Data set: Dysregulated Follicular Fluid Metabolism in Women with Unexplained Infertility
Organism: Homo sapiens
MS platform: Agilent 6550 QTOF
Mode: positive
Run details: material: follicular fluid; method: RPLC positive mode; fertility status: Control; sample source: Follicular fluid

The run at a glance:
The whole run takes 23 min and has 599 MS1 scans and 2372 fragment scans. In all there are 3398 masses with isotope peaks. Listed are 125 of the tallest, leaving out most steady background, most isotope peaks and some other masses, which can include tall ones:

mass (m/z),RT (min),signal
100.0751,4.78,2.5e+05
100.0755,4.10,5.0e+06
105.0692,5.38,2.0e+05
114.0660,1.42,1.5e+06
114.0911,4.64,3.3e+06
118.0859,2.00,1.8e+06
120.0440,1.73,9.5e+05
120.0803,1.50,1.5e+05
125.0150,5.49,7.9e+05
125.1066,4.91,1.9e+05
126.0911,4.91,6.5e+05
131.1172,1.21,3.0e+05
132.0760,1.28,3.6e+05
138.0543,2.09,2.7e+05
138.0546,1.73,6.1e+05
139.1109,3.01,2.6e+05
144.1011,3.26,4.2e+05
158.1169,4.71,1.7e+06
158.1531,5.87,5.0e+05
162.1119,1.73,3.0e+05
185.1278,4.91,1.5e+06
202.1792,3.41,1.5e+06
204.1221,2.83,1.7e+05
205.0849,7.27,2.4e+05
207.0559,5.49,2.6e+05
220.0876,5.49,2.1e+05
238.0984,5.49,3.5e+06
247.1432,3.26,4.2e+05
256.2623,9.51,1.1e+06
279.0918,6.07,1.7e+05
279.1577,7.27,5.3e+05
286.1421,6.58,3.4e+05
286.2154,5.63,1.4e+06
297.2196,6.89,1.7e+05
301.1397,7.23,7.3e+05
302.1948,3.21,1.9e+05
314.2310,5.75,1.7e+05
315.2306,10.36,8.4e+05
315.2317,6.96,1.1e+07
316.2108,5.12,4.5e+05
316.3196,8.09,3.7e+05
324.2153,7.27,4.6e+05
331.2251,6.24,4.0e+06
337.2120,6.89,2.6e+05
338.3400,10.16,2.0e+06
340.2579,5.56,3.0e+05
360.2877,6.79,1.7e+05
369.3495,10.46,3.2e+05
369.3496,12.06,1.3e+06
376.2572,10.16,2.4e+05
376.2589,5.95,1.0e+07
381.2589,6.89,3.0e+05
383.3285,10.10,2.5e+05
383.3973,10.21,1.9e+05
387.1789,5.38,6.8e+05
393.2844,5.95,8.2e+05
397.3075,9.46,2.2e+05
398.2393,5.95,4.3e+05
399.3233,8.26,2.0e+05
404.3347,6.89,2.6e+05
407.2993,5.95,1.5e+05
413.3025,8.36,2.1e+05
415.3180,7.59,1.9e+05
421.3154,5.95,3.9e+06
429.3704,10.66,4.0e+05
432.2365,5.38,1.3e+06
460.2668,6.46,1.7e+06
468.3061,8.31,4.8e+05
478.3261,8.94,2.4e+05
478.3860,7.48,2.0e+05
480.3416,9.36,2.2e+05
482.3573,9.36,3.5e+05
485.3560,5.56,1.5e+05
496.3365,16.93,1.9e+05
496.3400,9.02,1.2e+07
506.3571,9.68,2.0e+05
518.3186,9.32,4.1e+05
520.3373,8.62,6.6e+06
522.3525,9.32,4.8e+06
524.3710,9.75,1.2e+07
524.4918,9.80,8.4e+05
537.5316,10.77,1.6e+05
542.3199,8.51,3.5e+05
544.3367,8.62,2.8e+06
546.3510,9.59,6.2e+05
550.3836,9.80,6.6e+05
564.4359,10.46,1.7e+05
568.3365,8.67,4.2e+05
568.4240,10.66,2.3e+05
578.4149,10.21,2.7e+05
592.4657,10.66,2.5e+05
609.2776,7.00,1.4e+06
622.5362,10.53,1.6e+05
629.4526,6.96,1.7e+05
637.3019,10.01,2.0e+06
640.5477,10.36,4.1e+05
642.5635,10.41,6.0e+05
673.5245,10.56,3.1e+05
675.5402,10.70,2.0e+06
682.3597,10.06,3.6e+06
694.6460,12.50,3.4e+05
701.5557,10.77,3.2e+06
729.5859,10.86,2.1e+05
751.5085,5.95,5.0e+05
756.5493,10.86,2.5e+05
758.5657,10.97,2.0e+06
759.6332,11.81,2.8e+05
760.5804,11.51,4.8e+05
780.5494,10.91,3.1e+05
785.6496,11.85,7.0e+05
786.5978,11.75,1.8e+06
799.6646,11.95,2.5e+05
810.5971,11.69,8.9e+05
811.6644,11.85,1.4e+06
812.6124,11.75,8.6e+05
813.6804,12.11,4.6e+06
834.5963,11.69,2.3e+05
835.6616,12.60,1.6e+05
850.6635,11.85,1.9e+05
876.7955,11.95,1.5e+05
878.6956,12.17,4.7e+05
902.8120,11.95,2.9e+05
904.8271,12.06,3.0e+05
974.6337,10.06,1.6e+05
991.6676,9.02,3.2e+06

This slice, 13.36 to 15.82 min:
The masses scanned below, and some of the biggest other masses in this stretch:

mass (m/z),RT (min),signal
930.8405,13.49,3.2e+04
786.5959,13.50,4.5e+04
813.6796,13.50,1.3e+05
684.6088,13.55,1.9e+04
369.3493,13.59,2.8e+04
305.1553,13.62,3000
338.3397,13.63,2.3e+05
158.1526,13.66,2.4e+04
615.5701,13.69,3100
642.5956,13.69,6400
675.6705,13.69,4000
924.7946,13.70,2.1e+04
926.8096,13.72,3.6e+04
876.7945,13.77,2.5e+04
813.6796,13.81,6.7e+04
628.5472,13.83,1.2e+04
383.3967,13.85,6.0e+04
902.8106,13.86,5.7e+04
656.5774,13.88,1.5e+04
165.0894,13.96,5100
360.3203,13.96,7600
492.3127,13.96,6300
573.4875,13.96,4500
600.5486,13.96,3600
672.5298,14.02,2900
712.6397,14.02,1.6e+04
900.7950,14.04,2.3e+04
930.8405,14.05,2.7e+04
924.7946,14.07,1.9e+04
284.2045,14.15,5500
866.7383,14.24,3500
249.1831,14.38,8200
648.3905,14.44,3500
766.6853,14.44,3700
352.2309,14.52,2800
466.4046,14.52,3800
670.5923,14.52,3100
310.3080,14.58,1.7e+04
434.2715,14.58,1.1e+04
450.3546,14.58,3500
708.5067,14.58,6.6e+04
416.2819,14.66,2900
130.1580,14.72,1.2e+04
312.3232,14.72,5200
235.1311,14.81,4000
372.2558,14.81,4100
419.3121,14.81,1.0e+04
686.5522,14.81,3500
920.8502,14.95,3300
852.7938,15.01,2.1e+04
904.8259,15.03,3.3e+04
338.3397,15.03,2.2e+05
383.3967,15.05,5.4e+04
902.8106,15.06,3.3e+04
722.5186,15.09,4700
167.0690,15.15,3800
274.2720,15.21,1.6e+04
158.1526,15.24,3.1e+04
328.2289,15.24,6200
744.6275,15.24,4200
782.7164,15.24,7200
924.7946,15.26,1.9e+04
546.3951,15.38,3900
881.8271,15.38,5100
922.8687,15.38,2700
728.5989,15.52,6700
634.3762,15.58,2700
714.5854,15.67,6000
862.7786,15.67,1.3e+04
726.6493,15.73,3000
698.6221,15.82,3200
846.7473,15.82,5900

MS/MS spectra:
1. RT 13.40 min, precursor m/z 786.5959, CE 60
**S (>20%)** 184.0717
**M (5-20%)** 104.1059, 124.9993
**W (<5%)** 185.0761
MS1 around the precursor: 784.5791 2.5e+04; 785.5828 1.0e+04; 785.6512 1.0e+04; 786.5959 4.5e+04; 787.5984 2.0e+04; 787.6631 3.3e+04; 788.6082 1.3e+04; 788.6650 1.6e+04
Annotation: Fragments are those of a phosphatidylcholine. Mass fits PC 36:2, C44H84NO8P, as [M+H]+.
Peak formulas, by exact mass:
- 184.0717: C5H15NO4P+
- 124.9993: C2H6O4P+
- 104.1059: C5H14NO+

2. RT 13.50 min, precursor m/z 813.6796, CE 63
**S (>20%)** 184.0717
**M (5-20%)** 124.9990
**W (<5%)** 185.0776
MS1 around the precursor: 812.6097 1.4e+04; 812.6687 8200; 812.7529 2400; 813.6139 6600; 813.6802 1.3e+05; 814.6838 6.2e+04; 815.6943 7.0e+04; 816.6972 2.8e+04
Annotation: Fragments are those of a sphingomyelin. Mass fits SM 42:2;O2, C47H93N2O6P, as [M+H]+.
Peak formulas, by exact mass:
- 184.0717: C5H15NO4P+
- 124.9990: C2H6O4P+

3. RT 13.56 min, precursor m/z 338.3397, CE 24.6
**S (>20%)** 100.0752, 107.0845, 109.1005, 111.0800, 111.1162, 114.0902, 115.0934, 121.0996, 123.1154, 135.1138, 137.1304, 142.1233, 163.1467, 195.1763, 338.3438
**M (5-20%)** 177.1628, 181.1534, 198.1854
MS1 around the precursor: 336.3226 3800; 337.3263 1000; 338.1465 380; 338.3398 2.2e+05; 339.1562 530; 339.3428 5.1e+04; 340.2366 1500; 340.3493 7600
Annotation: Tentatively the lipid FA 22:1 amide (C22H43NO, [M+H]+).
Peak formulas, by exact mass:
- 177.1628: C13H21+
- 163.1467: C12H19+
- 123.1154: C9H15+
- 121.0996: C9H13+
- 114.0902: C6H12NO+
- 111.1162: C8H15+
- 111.0800: C7H11O+
- 109.1005: C8H13+
- 107.0845: C8H11+
- 100.0752: C5H10NO+

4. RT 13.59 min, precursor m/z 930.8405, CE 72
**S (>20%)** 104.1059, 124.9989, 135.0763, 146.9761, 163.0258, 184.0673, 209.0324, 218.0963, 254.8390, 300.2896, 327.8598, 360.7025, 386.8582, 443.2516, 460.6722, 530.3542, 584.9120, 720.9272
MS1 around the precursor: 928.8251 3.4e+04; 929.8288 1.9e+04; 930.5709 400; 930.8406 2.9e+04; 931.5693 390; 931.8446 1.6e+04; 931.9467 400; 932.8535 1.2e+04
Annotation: Best ion formula, uncertain: C59H112NO6+. Much of the strong signal is not assigned to this ion.

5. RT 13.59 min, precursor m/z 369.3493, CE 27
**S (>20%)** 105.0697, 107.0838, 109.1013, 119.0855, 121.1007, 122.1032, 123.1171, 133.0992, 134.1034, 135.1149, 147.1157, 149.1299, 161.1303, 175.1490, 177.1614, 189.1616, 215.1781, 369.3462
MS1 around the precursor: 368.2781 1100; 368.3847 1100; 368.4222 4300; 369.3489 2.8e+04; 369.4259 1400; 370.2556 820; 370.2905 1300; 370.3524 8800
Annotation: The ion is C27H45+. A better scan would help confirm this.

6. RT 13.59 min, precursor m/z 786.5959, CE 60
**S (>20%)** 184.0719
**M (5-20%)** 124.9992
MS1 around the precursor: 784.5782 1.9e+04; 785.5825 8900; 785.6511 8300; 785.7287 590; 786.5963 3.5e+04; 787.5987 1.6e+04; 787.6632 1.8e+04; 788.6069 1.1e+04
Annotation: phosphatidylcholine; PC 36:2; C44H84NO8P; [M+H]+.
Peak formulas, by exact mass:
- 184.0719: C5H15NO4P+
- 124.9992: C2H6O4P+

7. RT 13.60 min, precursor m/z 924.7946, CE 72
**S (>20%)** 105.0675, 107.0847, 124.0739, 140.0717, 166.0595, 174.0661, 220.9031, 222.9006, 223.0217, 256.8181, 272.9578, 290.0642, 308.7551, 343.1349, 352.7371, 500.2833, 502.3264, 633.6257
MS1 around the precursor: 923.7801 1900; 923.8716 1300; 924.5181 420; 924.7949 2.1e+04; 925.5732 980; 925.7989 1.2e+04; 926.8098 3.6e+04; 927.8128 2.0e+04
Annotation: The ion is C59H106NO6+. Much of the strong signal is not assigned to this ion.

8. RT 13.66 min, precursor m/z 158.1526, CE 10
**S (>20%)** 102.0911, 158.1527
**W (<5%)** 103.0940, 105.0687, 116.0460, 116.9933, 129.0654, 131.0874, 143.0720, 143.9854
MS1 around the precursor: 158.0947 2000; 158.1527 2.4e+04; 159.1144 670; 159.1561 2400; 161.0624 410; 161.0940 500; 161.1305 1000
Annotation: Likely formula C9H19NO ([M+H]+, ion C9H20NO+). A better scan would help confirm this.
Peak formulas, by exact mass:
- 158.1527: precursor
- 102.0911: C5H12NO+
Possible structures for C9H19NO [M+H]+ (probability):
- N-(2-methylpropyl)pentanamide, CCCCC(=O)NCC(C)C: 5%
- N,N-dibutylformamide, CCCCN(C=O)CCCC: 3%
- 3-methyl-N-(2-methylpropyl)butanamide, CC(C)CNC(=O)CC(C)C: 3%
- none of these: 89%

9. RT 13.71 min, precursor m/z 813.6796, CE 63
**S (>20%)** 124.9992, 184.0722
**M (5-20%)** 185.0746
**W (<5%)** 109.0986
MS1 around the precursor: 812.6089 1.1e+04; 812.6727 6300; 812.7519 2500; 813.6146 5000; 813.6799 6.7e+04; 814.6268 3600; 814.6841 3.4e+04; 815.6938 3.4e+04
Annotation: Level 3: SM 42:2;O2 | C47H93N2O6P | [M+H]+.
Peak formulas, by exact mass:
- 184.0722: C5H15NO4P+
- 124.9992: C2H6O4P+

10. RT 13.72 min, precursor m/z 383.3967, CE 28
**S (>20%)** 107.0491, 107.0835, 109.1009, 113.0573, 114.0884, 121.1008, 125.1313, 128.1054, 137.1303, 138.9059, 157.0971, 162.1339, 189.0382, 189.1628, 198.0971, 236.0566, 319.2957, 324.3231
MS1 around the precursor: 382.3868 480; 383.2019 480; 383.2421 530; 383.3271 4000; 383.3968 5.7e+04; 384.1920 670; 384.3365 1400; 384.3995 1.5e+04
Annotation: Losses from the precursor: C3H9N to 324.3231. Low-mass fragments fit 125.1313 C9H17+, 121.1008 C9H13+, 109.1009 C8H13+, 107.0491 C7H7O+. No confident formula. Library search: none.

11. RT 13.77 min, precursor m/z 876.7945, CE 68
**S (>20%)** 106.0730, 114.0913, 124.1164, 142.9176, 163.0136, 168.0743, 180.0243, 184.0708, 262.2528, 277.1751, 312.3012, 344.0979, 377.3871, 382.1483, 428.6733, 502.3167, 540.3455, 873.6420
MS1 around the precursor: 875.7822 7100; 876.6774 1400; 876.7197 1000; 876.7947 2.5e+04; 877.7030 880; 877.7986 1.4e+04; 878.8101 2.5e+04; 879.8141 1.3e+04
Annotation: Low-mass fragments fit 114.0913 C6H12NO+. No confident formula. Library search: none.

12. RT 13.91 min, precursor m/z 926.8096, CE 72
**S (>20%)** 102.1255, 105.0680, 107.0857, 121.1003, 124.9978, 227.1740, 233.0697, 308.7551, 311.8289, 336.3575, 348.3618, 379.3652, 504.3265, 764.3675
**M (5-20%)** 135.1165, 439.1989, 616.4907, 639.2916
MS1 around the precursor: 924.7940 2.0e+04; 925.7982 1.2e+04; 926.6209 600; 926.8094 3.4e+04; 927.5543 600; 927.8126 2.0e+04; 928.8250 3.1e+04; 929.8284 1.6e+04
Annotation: Best ion formula, uncertain: C59H108NO6+. A better scan would help confirm this. Much of the strong signal is not assigned to this ion.

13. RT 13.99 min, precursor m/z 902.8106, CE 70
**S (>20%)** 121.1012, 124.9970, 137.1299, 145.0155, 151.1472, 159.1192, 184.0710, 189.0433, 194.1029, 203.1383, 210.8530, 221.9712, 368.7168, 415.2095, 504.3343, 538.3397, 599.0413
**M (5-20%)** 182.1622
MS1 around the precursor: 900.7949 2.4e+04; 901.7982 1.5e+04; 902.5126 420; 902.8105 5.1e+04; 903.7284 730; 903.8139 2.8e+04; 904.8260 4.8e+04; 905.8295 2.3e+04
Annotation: Low-mass fragments fit 151.1472 C11H19+, 121.1012 C9H13+. No confident formula. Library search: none.

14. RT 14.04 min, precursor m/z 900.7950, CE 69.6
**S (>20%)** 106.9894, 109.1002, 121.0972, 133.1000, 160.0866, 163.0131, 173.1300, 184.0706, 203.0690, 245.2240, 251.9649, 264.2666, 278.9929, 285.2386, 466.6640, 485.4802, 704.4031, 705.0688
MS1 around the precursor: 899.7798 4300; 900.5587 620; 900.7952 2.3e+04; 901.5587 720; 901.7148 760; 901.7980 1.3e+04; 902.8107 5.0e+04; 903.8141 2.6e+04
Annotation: Low-mass fragments fit 133.1000 C10H13+, 109.1002 C8H13+. No confident formula. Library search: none.

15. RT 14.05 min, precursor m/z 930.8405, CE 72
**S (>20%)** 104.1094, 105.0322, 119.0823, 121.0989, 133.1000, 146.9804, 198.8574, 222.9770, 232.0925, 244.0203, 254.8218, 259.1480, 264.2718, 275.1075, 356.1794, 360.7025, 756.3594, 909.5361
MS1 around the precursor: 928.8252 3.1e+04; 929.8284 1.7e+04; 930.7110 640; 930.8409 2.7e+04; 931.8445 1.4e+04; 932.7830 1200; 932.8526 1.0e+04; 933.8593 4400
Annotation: Best ion formula, uncertain: C59H112NO6+. A better scan would help confirm this. Much of the strong signal is not assigned to this ion.

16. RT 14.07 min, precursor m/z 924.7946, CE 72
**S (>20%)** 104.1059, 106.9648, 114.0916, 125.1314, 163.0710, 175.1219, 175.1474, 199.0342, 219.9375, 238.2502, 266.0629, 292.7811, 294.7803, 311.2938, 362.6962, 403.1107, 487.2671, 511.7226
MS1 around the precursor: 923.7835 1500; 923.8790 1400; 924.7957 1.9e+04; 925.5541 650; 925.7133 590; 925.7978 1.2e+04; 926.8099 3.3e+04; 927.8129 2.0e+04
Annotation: Best ion formula, uncertain: C57H107NNaO6+. Another ion of the same compound would help confirm this.

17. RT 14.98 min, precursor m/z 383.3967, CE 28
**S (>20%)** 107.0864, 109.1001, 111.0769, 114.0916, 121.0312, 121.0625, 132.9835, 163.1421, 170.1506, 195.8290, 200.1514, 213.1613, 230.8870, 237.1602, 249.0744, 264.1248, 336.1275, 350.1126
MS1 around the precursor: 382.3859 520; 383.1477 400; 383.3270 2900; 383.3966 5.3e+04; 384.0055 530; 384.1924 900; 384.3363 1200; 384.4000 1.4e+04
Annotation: Low-mass fragments fit 163.1421 C7H19N2O2+, 109.1001 C8H13+. No confident formula. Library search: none.

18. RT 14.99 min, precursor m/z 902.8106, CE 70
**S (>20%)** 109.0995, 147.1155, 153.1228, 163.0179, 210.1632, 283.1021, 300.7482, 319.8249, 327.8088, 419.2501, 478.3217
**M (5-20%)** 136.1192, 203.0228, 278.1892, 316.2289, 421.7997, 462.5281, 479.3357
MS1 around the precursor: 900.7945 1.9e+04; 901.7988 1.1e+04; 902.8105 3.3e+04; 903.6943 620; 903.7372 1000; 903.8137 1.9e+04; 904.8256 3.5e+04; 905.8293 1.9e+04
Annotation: Best ion formula, uncertain: C57H108NO6+.

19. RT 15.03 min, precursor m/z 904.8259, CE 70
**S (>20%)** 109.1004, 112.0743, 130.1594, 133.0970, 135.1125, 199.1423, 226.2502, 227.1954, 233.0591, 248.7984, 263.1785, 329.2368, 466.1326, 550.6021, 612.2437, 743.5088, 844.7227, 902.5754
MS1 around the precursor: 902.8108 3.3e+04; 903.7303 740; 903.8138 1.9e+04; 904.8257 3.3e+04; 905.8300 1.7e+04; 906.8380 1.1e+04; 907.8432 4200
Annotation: Best ion formula, uncertain: C57H110NO6+.

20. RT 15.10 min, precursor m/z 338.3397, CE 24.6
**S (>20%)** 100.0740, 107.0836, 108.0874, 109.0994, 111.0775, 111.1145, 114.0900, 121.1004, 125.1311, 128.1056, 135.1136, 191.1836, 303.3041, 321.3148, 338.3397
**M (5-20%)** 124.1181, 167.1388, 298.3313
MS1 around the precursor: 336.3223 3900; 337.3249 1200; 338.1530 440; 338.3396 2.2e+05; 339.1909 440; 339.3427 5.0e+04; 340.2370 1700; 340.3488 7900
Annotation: The ion is C22H44NO+. A better scan would help confirm this. Much of the strong signal is not assigned to this ion.

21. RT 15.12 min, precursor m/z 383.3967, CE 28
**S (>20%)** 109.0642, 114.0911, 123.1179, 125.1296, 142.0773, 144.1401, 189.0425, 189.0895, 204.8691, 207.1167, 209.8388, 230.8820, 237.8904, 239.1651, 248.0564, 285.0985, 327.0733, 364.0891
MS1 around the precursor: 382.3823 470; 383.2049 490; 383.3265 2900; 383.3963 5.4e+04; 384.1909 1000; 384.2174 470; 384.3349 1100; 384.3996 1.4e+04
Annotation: Low-mass fragments fit 114.0911 C6H12NO+, 109.0642 C7H9O+. No confident formula. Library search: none.

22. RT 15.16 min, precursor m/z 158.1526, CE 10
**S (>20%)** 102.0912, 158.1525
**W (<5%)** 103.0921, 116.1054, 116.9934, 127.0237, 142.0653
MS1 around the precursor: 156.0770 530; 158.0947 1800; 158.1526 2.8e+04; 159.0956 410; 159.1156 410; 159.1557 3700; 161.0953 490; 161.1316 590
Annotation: Best ion formula, uncertain: C9H20NO+.
Peak formulas, by exact mass:
- 158.1525: precursor
- 116.1054: C6H14NO+
- 102.0912: C5H12NO+

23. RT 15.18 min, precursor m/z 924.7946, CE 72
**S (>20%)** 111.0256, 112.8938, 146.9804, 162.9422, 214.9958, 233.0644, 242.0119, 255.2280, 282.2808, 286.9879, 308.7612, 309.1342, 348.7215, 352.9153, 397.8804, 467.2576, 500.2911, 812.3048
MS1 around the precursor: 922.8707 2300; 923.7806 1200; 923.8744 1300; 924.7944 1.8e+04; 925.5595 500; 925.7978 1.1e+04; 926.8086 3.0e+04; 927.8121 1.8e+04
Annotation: Best ion formula, uncertain: C57H107NNaO6+. Another ion of the same compound would help confirm this. Much of the strong signal is not assigned to this ion.

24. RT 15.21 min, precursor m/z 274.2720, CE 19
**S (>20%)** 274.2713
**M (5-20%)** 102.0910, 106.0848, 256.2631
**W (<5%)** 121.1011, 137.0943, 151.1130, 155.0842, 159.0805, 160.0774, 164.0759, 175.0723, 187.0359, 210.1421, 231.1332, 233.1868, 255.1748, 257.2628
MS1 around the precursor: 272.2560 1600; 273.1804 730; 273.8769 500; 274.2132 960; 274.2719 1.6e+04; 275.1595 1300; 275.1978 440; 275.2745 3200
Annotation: The ion is C16H36NO2+.
Peak formulas, by exact mass:
- 274.2713: precursor
- 256.2631: C16H34NO+
- 121.1011: C9H13+
- 106.0848: C4H12NO2+
- 102.0910: C5H12NO+

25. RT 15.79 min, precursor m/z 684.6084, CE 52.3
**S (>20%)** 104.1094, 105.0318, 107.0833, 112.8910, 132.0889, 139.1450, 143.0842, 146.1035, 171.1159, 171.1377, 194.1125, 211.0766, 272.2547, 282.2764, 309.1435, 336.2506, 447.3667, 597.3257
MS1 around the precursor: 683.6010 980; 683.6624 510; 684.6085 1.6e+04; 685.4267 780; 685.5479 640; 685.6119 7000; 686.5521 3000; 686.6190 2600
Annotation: Best ion formula, uncertain: C41H82NO6+. A better scan would help confirm this.

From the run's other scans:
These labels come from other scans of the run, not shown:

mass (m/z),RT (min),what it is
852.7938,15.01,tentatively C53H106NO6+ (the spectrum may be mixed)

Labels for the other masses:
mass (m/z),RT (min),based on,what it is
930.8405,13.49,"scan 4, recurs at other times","tentatively C59H112NO6+ (the spectrum may be mixed) (perhaps background, or a peak's tail)"
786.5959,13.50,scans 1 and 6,"PC 36:2, C44H84NO8P [M+H]+"
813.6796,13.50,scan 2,"SM 42:2;O2, C47H93N2O6P [M+H]+"
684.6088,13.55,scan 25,tentatively C41H82NO6+
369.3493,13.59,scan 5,probably C27H45+
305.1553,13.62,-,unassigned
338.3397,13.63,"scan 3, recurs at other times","tentatively FA 22:1 amide, C22H43NO [M+H]+, usually a lab contaminant (perhaps background, or a peak's tail)"
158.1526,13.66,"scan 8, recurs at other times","probably C9H19NO [M+H]+ (perhaps background, or a peak's tail)"
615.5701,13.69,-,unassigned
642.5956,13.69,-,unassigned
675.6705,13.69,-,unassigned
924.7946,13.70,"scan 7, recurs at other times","probably C59H106NO6+ (the spectrum may be mixed) (perhaps background, or a peak's tail)"
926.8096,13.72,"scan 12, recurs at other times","tentatively C59H108NO6+ (the spectrum may be mixed) (perhaps background, or a peak's tail)"
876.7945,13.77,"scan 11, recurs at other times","unassigned (perhaps background, or a peak's tail)"
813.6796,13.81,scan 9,"SM 42:2;O2, C47H93N2O6P [M+H]+"
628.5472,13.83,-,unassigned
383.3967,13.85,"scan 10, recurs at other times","unassigned (perhaps background, or a peak's tail)"
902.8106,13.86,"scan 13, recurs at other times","unassigned (perhaps background, or a peak's tail)"
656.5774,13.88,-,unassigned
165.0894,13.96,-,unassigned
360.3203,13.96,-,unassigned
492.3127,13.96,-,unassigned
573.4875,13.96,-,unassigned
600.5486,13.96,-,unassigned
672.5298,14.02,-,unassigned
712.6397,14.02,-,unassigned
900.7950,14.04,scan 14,unassigned
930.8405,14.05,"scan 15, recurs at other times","tentatively C59H112NO6+ (the spectrum may be mixed) (perhaps background, or a peak's tail)"
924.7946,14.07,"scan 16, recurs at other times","tentatively C57H107NNaO6+ (perhaps background, or a peak's tail)"
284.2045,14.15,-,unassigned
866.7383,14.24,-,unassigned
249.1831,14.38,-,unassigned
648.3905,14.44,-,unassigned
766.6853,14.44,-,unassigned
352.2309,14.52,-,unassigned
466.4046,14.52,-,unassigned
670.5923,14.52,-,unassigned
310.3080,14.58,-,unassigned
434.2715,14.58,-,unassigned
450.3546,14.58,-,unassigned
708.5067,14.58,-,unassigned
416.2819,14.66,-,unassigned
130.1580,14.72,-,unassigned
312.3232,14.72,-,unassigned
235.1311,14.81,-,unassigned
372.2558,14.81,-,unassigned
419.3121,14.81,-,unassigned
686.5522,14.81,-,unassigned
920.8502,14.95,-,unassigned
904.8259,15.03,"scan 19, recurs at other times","tentatively C57H110NO6+ (perhaps background, or a peak's tail)"
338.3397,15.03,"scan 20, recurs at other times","probably C22H44NO+ (the spectrum may be mixed) (perhaps background, or a peak's tail)"
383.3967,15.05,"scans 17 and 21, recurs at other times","unassigned (perhaps background, or a peak's tail)"
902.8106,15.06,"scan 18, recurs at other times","tentatively C57H108NO6+ (perhaps background, or a peak's tail)"
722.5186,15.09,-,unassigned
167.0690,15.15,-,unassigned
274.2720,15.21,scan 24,C16H36NO2+
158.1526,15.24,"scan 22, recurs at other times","tentatively C9H20NO+ (perhaps background, or a peak's tail)"
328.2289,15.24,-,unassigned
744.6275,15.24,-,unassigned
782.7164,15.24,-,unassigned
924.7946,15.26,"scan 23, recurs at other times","tentatively C57H107NNaO6+ (the spectrum may be mixed) (perhaps background, or a peak's tail)"
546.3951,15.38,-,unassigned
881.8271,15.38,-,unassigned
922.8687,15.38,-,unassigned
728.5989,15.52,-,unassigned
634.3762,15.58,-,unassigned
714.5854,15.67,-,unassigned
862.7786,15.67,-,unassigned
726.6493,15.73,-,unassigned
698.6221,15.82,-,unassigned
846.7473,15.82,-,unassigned